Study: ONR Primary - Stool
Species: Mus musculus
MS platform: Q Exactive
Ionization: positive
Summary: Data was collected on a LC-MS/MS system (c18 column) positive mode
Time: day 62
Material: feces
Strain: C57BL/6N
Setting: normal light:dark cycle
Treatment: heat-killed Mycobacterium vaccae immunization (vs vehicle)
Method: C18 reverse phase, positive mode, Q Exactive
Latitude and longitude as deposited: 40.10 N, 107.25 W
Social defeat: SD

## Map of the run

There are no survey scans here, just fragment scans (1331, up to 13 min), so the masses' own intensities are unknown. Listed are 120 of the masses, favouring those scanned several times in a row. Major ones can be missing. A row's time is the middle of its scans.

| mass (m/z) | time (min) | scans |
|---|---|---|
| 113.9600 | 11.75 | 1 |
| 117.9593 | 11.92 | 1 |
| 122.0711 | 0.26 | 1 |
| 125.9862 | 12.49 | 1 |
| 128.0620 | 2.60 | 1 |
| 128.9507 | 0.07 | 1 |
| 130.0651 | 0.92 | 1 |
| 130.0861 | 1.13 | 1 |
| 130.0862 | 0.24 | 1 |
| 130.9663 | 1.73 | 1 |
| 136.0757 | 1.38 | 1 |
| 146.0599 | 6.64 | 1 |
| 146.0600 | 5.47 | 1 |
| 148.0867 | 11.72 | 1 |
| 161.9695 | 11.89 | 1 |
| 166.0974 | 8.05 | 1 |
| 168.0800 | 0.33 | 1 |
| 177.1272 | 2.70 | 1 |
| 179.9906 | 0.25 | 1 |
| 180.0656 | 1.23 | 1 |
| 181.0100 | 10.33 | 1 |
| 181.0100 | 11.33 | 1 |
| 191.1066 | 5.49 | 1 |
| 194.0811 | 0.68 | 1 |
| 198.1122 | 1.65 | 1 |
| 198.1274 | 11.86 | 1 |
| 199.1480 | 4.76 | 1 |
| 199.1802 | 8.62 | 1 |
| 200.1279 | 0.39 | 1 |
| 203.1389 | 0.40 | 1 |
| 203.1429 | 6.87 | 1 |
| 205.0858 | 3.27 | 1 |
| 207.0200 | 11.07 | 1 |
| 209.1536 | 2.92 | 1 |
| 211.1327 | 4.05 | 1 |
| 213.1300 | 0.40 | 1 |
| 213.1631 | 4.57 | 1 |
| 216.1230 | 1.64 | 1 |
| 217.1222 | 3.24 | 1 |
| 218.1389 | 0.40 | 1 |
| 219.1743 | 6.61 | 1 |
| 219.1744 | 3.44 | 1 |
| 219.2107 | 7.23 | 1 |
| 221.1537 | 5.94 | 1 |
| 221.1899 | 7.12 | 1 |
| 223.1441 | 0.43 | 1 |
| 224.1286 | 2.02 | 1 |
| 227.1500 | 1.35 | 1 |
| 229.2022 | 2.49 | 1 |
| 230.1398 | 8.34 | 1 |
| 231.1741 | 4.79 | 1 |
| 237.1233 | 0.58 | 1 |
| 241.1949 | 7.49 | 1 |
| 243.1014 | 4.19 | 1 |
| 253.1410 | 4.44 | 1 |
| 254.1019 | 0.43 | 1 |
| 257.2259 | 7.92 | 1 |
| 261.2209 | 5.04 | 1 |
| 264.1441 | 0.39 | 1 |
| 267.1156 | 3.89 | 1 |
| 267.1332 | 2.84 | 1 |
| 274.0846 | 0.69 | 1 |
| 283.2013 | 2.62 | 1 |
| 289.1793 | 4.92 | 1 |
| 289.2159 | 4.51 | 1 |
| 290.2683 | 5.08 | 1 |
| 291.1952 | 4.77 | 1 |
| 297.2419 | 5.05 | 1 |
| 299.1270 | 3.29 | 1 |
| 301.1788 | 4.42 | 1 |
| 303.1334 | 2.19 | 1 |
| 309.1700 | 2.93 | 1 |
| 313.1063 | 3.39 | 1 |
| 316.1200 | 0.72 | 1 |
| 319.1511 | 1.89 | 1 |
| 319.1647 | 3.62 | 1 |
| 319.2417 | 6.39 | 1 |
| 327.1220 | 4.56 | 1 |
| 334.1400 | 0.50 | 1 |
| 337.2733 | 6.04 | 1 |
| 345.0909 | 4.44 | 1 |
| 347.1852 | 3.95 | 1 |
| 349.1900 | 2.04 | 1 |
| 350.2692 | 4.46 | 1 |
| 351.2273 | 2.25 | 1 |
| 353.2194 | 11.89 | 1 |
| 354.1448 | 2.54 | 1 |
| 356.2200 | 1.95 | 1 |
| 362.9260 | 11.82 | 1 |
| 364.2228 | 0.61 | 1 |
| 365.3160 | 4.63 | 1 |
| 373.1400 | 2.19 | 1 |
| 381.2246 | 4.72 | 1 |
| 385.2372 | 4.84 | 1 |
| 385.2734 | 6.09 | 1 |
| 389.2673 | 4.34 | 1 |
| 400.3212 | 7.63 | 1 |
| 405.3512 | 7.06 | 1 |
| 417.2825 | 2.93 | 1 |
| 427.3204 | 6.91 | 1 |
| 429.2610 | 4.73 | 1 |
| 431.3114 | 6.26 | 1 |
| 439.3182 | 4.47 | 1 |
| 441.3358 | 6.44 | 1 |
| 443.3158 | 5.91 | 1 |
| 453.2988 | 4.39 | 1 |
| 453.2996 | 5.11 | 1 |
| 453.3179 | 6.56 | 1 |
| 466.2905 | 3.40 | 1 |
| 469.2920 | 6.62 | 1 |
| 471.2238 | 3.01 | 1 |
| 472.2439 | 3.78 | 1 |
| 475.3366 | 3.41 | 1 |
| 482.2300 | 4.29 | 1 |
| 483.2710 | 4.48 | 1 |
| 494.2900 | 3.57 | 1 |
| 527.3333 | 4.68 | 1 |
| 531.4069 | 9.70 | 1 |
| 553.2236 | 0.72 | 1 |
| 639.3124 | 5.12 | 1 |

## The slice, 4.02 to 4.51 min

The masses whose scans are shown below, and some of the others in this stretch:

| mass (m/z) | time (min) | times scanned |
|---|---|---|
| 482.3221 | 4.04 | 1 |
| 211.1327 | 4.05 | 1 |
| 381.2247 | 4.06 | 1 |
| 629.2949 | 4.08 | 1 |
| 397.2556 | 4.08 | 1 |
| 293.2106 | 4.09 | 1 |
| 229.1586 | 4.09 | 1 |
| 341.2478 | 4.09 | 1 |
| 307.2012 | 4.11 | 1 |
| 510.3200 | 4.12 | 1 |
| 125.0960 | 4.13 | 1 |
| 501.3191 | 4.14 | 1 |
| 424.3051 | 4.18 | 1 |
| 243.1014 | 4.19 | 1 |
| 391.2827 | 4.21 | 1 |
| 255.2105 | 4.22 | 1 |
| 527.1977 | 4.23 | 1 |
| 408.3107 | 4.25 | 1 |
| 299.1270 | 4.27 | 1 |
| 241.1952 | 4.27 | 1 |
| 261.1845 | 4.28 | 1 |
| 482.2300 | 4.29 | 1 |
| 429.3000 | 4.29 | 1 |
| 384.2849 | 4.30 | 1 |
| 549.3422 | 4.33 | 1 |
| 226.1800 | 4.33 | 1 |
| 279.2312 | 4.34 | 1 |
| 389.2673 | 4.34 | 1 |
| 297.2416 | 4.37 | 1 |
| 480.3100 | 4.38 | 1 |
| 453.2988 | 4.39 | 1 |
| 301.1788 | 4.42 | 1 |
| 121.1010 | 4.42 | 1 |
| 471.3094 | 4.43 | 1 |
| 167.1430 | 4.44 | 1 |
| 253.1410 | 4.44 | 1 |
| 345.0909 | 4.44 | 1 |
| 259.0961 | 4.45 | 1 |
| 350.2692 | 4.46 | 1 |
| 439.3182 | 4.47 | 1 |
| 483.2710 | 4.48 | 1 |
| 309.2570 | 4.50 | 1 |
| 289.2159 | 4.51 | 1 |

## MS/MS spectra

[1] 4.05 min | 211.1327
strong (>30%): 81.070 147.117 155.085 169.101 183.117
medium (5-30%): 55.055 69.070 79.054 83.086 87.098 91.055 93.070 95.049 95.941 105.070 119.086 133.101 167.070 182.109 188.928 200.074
The ion is C12H19O3+. Estimated probability 0.93.
Peaks:
167.070 = C9H11O3+ loss of C3H8
147.117 = C11H15+ loss of CH2O2 + H2O
133.101 = C10H13+ loss of C2H6O3
119.086 = C9H11+ loss of C3H8O3
105.070 = C8H9+ loss of C4H10O3
95.049 = C6H7O+ loss of C6H12O2
93.070 = C7H9+ loss of C5H10O3
91.055 = C7H7+ loss of C5H12O3
83.086 = C6H11+ loss of C6H8O3
81.070 = C6H9+ loss of C6H10O3
79.054 = C6H7+ loss of C6H12O3
69.070 = C5H9+ loss of C7H10O3
55.055 = C4H7+ loss of C8H12O3

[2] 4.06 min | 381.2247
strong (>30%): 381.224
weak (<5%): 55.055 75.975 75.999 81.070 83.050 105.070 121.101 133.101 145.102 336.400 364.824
Best ion formula, uncertain: C19H34NaO6+. Another ion of the same compound would help confirm this. Estimated probability 0.61.
Peaks:
381.224 = precursor
145.102 = C11H13+
133.101 = C10H13+
121.101 = C9H13+
105.070 = C8H9+
83.050 = C5H7O+
81.070 = C6H9+
55.055 = C4H7+

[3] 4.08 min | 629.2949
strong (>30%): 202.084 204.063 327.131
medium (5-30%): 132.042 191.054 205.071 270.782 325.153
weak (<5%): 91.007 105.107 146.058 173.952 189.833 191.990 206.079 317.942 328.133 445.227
C33H42N4NaO7+; most likely C33H42N4O7 as [M+Na]+. No structure assigned. Estimated probability 0.72. Class: Tetrapyrroles and derivatives.
Peaks:
325.153 = C17H22N2NaO3+
205.071 = C8H13O6+
204.063 = C9H11NNaO3+
202.084 = C10H13NNaO2+
191.054 = C6H8N4NaO2+
146.058 = C7H9NNaO+
132.042 = C6H7NNaO+

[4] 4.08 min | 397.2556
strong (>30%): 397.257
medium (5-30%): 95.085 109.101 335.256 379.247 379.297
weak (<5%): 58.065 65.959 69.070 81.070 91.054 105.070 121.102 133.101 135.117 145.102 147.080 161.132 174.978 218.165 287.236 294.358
Best ion formula, uncertain: C20H38NaO6+. This scan alone may not settle the call. Estimated probability 0.70.
Peaks:
397.257 = precursor
379.247 = C20H36NaO5+ loss of H2O
335.256 = C19H36NaO3+ loss of CH2O3
287.236 = C18H32NaO+ loss of C2H6O5
161.132 = C12H17+
147.080 = C10H11O+
145.102 = C11H13+
135.117 = C10H15+
133.101 = C10H13+
121.102 = C9H13+
109.101 = C8H13+
105.070 = C8H9+
95.085 = C7H11+
91.054 = C7H7+
81.070 = C6H9+
69.070 = C5H9+

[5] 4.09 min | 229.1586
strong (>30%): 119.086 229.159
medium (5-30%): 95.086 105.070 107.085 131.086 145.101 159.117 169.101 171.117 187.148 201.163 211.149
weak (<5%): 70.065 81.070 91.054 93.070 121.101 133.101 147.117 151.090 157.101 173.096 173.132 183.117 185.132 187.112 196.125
Neutral losses: H2O to 211.149, CO to 201.163, C2H2O to 187.148, C4H8 to 173.096. Low-mass fragments fit 173.132 C13H17+, 171.117 C13H15+, 169.101 C13H13+, 159.117 C12H15+, 157.101 C12H13+, 147.117 C11H15+, 145.101 C11H13+, 133.101 C10H13+, 131.086 C10H11+, 121.101 C9H13+, 119.086 C9H11+, 107.085 C8H11+, 105.070 C8H9+, 95.086 C7H11+, 93.070 C7H9+, 91.054 C7H7+, 81.070 C6H9+. No formula scored well. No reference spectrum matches.

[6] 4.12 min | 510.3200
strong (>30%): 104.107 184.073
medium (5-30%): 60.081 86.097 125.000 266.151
A weak lead: LPC 16:1;O, C24H48NO8P, [M+H]+. Estimated probability 0.94.
Peaks:
266.151 = C11H25NO4P+
184.073 = C5H15NO4P+
125.000 = C2H6O4P+
104.107 = C5H14NO+
86.097 = C5H12N+
60.081 = C3H10N+

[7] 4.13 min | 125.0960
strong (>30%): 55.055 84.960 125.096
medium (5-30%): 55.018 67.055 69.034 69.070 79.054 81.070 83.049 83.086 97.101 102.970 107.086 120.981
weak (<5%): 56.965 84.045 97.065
C8H13O+; most likely C8H12O as [M+H]+. No structure assigned. Estimated probability 0.75.
Peaks:
125.096 = precursor
107.086 = C8H11+ loss of H2O
97.101 = C7H13+ loss of CO
97.065 = C6H9O+ loss of C2H4
83.086 = C6H11+ loss of C2H2O
83.049 = C5H7O+ loss of C3H6
81.070 = C6H9+ loss of C2H4O
79.054 = C6H7+ loss of C2H6O
69.070 = C5H9+ loss of C3H4O
69.034 = C4H5O+ loss of C4H8
67.055 = C5H7+ loss of C3H6O
55.055 = C4H7+ loss of C4H6O
55.018 = C3H3O+ loss of C5H10

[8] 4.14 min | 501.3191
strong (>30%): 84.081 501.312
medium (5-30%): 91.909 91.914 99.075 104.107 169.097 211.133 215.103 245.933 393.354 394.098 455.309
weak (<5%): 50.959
Low-mass fragments fit 169.097 C8H13N2O2+, 104.107 C5H14NO+, 84.081 C5H10N+. Possible markers: 84.081 (lysine or pipecolate immonium). No formula scored well. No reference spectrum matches.

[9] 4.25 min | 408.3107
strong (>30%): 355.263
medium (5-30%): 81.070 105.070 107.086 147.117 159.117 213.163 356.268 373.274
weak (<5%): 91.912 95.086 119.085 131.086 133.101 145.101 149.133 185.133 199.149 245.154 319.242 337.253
Tentatively 7alpha-hydroxy-3-oxo-5beta-cholan-24-oate, CC(CCC(=O)O)C1CCC2C3C(O)CC4CC(=O)CCC4(C)C3CCC12C or a related isomer (C24H38O4, [M+NH4]+). Estimated probability 0.68. Class: Steroids and steroid derivatives.
Peaks:
373.274 = C24H37O3+ loss of H2O + NH3
355.263 = C24H35O2+ loss of 2 H2O + NH3
159.117 = C12H15+
147.117 = C11H15+
145.101 = C11H13+
133.101 = C10H13+
119.085 = C9H11+
107.086 = C8H11+
105.070 = C8H9+
95.086 = C7H11+
81.070 = C6H9+

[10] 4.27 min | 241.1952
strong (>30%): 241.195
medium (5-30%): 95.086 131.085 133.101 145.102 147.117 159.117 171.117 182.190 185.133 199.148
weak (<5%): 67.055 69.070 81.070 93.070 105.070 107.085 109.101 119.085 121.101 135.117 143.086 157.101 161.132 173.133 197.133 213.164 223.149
C18H25+; most likely C18H28O2 as [M+H-2H2O]+. No structure assigned. Estimated probability 0.81.
Chance of each structure:
19 norandrosterone, CC12CCC3C4CCC(O)CC4CCC3C1CCC2=O as [M+H-2H2O]+, p=0.26
CC1=C2CCC3C4=C(CCC3C2CC1)CC(O)CC4 as [M+H-H2O]+, p=0.08
CC12CCC3C4=C(CCCC4)CCC3C1CCC2=O as [M+H-H2O]+, p=0.03
none of these, p=0.63
Peaks:
241.195 = precursor
213.164 = C16H21+ loss of C2H4
199.148 = C15H19+ loss of C3H6
197.133 = C15H17+ loss of C3H8
185.133 = C14H17+ loss of C4H8
173.133 = C13H17+ loss of C5H8
171.117 = C13H15+ loss of C5H10
161.132 = C12H17+ loss of C6H8
159.117 = C12H15+ loss of C6H10
157.101 = C12H13+ loss of C6H12
147.117 = C11H15+ loss of C7H10
145.102 = C11H13+ loss of C7H12
143.086 = C11H11+ loss of C7H14
135.117 = C10H15+ loss of C8H10
133.101 = C10H13+ loss of C8H12
131.085 = C10H11+ loss of C8H14
121.101 = C9H13+ loss of C9H12
119.085 = C9H11+ loss of C9H14
109.101 = C8H13+ loss of C10H12
107.085 = C8H11+ loss of C10H14
105.070 = C8H9+ loss of C10H16
95.086 = C7H11+ loss of C11H14
93.070 = C7H9+ loss of C11H16
81.070 = C6H9+ loss of C12H16
69.070 = C5H9+ loss of C13H16
67.055 = C5H7+ loss of C13H18

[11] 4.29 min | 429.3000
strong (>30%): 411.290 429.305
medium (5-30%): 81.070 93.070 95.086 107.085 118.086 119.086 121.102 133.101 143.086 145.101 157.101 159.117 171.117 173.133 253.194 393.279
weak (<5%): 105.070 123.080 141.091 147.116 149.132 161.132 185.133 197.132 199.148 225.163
Neutral losses: H2O to 411.290, 2 H2O to 393.279. Low-mass fragments fit 173.133 C13H17+, 171.117 C13H15+, 161.132 C12H17+, 159.117 C12H15+, 157.101 C12H13+, 149.132 C11H17+, 147.116 C11H15+, 145.101 C11H13+, 143.086 C11H11+, 141.091 C8H13O2+, 133.101 C10H13+, 123.080 C8H11O+, 121.102 C9H13+, 119.086 C9H11+, 118.086 C5H12NO2+, 107.085 C8H11+, 105.070 C8H9+, 95.086 C7H11+, 93.070 C7H9+, 81.070 C6H9+. No formula scored well. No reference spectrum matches.

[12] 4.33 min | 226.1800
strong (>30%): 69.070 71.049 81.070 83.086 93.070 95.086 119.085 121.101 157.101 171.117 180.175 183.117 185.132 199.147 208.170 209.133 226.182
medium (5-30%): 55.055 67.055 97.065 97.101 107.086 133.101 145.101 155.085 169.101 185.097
Neutral losses: H2O to 208.170, CH2O2 to 180.175. Low-mass fragments fit 121.101 C9H13+, 107.086 C8H11+, 97.101 C7H13+, 97.065 C6H9O+, 95.086 C7H11+, 93.070 C7H9+, 83.086 C6H11+, 81.070 C6H9+, 71.049 C4H7O+, 69.070 C5H9+, 67.055 C5H7+, 55.055 C4H7+. No formula scored well. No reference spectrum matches.

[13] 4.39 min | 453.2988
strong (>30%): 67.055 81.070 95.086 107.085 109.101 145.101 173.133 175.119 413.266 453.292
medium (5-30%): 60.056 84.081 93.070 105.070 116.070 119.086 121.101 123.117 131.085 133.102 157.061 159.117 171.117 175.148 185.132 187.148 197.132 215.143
Low-mass fragments fit 173.133 C13H17+, 171.117 C13H15+, 159.117 C12H15+, 157.061 C6H9N2O3+, 145.101 C11H13+, 133.102 C10H13+, 131.085 C10H11+, 123.117 C9H15+, 121.101 C9H13+, 119.086 C9H11+, 116.070 C5H10NO2+, 109.101 C8H13+, 107.085 C8H11+, 105.070 C8H9+, 95.086 C7H11+, 93.070 C7H9+, 84.081 C5H10N+, 81.070 C6H9+, 67.055 C5H7+. Possible markers: 84.081 (lysine or pipecolate immonium). No formula scored well. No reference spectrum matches.

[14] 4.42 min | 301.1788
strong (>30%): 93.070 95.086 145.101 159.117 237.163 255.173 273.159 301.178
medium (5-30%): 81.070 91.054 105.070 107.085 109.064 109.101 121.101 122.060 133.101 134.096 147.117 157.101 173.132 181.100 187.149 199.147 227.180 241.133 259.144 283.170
Best ion formula, uncertain: C19H25O3+. Estimated probability 0.78.
Peaks:
301.178 = precursor
283.170 = C19H23O2+ loss of H2O
255.173 = C18H23O+ loss of CH2O2
237.163 = C18H21+ loss of CH2O2 + H2O
227.180 = C17H23+ loss of C2H2O3
199.147 = C15H19+ loss of C4H6O3
187.149 = C14H19+ loss of C5H6O3
181.100 = C14H13+ loss of C5H12O3
173.132 = C13H17+ loss of C6H8O3
159.117 = C12H15+ loss of C7H10O3
157.101 = C12H13+ loss of C7H12O3
147.117 = C11H15+ loss of C8H10O3
145.101 = C11H13+ loss of C8H12O3
133.101 = C10H13+ loss of C9H12O3
121.101 = C9H13+ loss of C10H12O3
109.101 = C8H13+ loss of C11H12O3
107.085 = C8H11+ loss of C11H14O3
105.070 = C8H9+ loss of C11H16O3
95.086 = C7H11+
93.070 = C7H9+
91.054 = C7H7+
81.070 = C6H9+

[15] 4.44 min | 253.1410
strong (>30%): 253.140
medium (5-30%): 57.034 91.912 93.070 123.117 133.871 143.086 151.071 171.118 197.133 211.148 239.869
Best ion formula, uncertain: C12H22NaO4+. This scan alone may not settle the call.

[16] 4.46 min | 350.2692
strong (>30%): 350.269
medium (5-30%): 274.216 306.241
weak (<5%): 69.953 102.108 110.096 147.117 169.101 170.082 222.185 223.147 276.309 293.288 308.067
Best ion formula, uncertain: C21H36NO3+.

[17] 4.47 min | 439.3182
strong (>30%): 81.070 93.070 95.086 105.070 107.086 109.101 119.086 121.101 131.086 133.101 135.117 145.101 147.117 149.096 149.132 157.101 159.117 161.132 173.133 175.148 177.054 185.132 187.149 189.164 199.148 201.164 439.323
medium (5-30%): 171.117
Low-mass fragments fit 173.133 C13H17+, 171.117 C13H15+, 159.117 C12H15+, 157.101 C12H13+, 149.132 C11H17+, 149.096 C10H13O+, 147.117 C11H15+, 145.101 C11H13+, 135.117 C10H15+, 133.101 C10H13+, 131.086 C10H11+, 121.101 C9H13+, 119.086 C9H11+, 109.101 C8H13+, 107.086 C8H11+, 105.070 C8H9+, 95.086 C7H11+, 93.070 C7H9+, 81.070 C6H9+. No formula scored well. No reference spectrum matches.

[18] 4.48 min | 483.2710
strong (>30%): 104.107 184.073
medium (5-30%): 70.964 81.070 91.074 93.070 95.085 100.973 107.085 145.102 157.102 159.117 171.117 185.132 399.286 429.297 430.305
Low-mass fragments fit 171.117 C13H15+, 159.117 C12H15+, 157.102 C12H13+, 145.102 C11H13+, 107.085 C8H11+, 104.107 C5H14NO+, 95.085 C7H11+, 93.070 C7H9+, 81.070 C6H9+. Possible markers: 104.107 (choline). No formula scored well. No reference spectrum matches.

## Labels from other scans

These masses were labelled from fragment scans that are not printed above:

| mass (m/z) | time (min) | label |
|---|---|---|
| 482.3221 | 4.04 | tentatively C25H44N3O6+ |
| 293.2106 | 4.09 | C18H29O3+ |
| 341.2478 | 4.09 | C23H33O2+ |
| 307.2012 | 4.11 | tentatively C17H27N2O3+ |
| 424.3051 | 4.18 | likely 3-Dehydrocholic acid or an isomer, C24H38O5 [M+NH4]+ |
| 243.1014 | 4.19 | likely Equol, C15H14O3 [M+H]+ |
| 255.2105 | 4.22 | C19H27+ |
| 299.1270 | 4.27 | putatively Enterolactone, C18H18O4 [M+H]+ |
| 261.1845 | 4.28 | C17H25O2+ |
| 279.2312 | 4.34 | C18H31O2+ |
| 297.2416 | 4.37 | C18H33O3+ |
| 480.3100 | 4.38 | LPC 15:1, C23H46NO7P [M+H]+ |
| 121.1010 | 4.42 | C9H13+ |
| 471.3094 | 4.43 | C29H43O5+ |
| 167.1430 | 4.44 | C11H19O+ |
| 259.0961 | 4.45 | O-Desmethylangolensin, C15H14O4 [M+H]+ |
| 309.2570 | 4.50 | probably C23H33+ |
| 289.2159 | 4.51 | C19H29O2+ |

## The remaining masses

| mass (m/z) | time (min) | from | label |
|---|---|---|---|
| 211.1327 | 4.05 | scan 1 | C12H19O3+ |
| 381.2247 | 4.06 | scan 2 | tentatively C19H34NaO6+ |
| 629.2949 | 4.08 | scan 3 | probably C33H42N4O7 [M+Na]+ |
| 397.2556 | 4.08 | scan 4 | tentatively C20H38NaO6+ |
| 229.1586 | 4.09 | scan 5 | unknown |
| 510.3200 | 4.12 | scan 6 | tentatively LPC 16:1;O, C24H48NO8P [M+H]+ |
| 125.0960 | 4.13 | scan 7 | probably C8H12O [M+H]+ |
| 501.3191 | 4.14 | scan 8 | unknown |
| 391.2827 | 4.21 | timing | probably [M+H]+ of the molecule that gives 408.3107 (tentatively 7alpha-hydroxy-3-oxo-5beta-cholan-24-oate or an isomer) |
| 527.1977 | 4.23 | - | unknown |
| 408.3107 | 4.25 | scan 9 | tentatively 7alpha-hydroxy-3-oxo-5beta-cholan-24-oate or an isomer, C24H38O4 [M+NH4]+ |
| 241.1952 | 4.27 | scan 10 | probably C18H28O2 [M+H-2H2O]+ |
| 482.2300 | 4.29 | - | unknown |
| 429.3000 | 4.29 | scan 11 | unknown |
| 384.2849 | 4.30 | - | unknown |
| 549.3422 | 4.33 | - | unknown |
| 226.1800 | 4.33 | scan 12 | unknown |
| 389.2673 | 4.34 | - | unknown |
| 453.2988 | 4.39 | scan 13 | unknown |
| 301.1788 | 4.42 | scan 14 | tentatively C19H25O3+ |
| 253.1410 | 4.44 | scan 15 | tentatively C12H22NaO4+ |
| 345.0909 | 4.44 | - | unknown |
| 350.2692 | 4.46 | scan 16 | tentatively C21H36NO3+ |
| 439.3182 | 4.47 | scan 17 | unknown |
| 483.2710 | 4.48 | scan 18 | unknown |

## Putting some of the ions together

- At 4.25 min, 2 masses probably come from one molecule, tentatively 7alpha-hydroxy-3-oxo-5beta-cholan-24-oate or an isomer (C24H38O4): 408.3107 [M+NH4]+ and 391.2827 [M+H]+.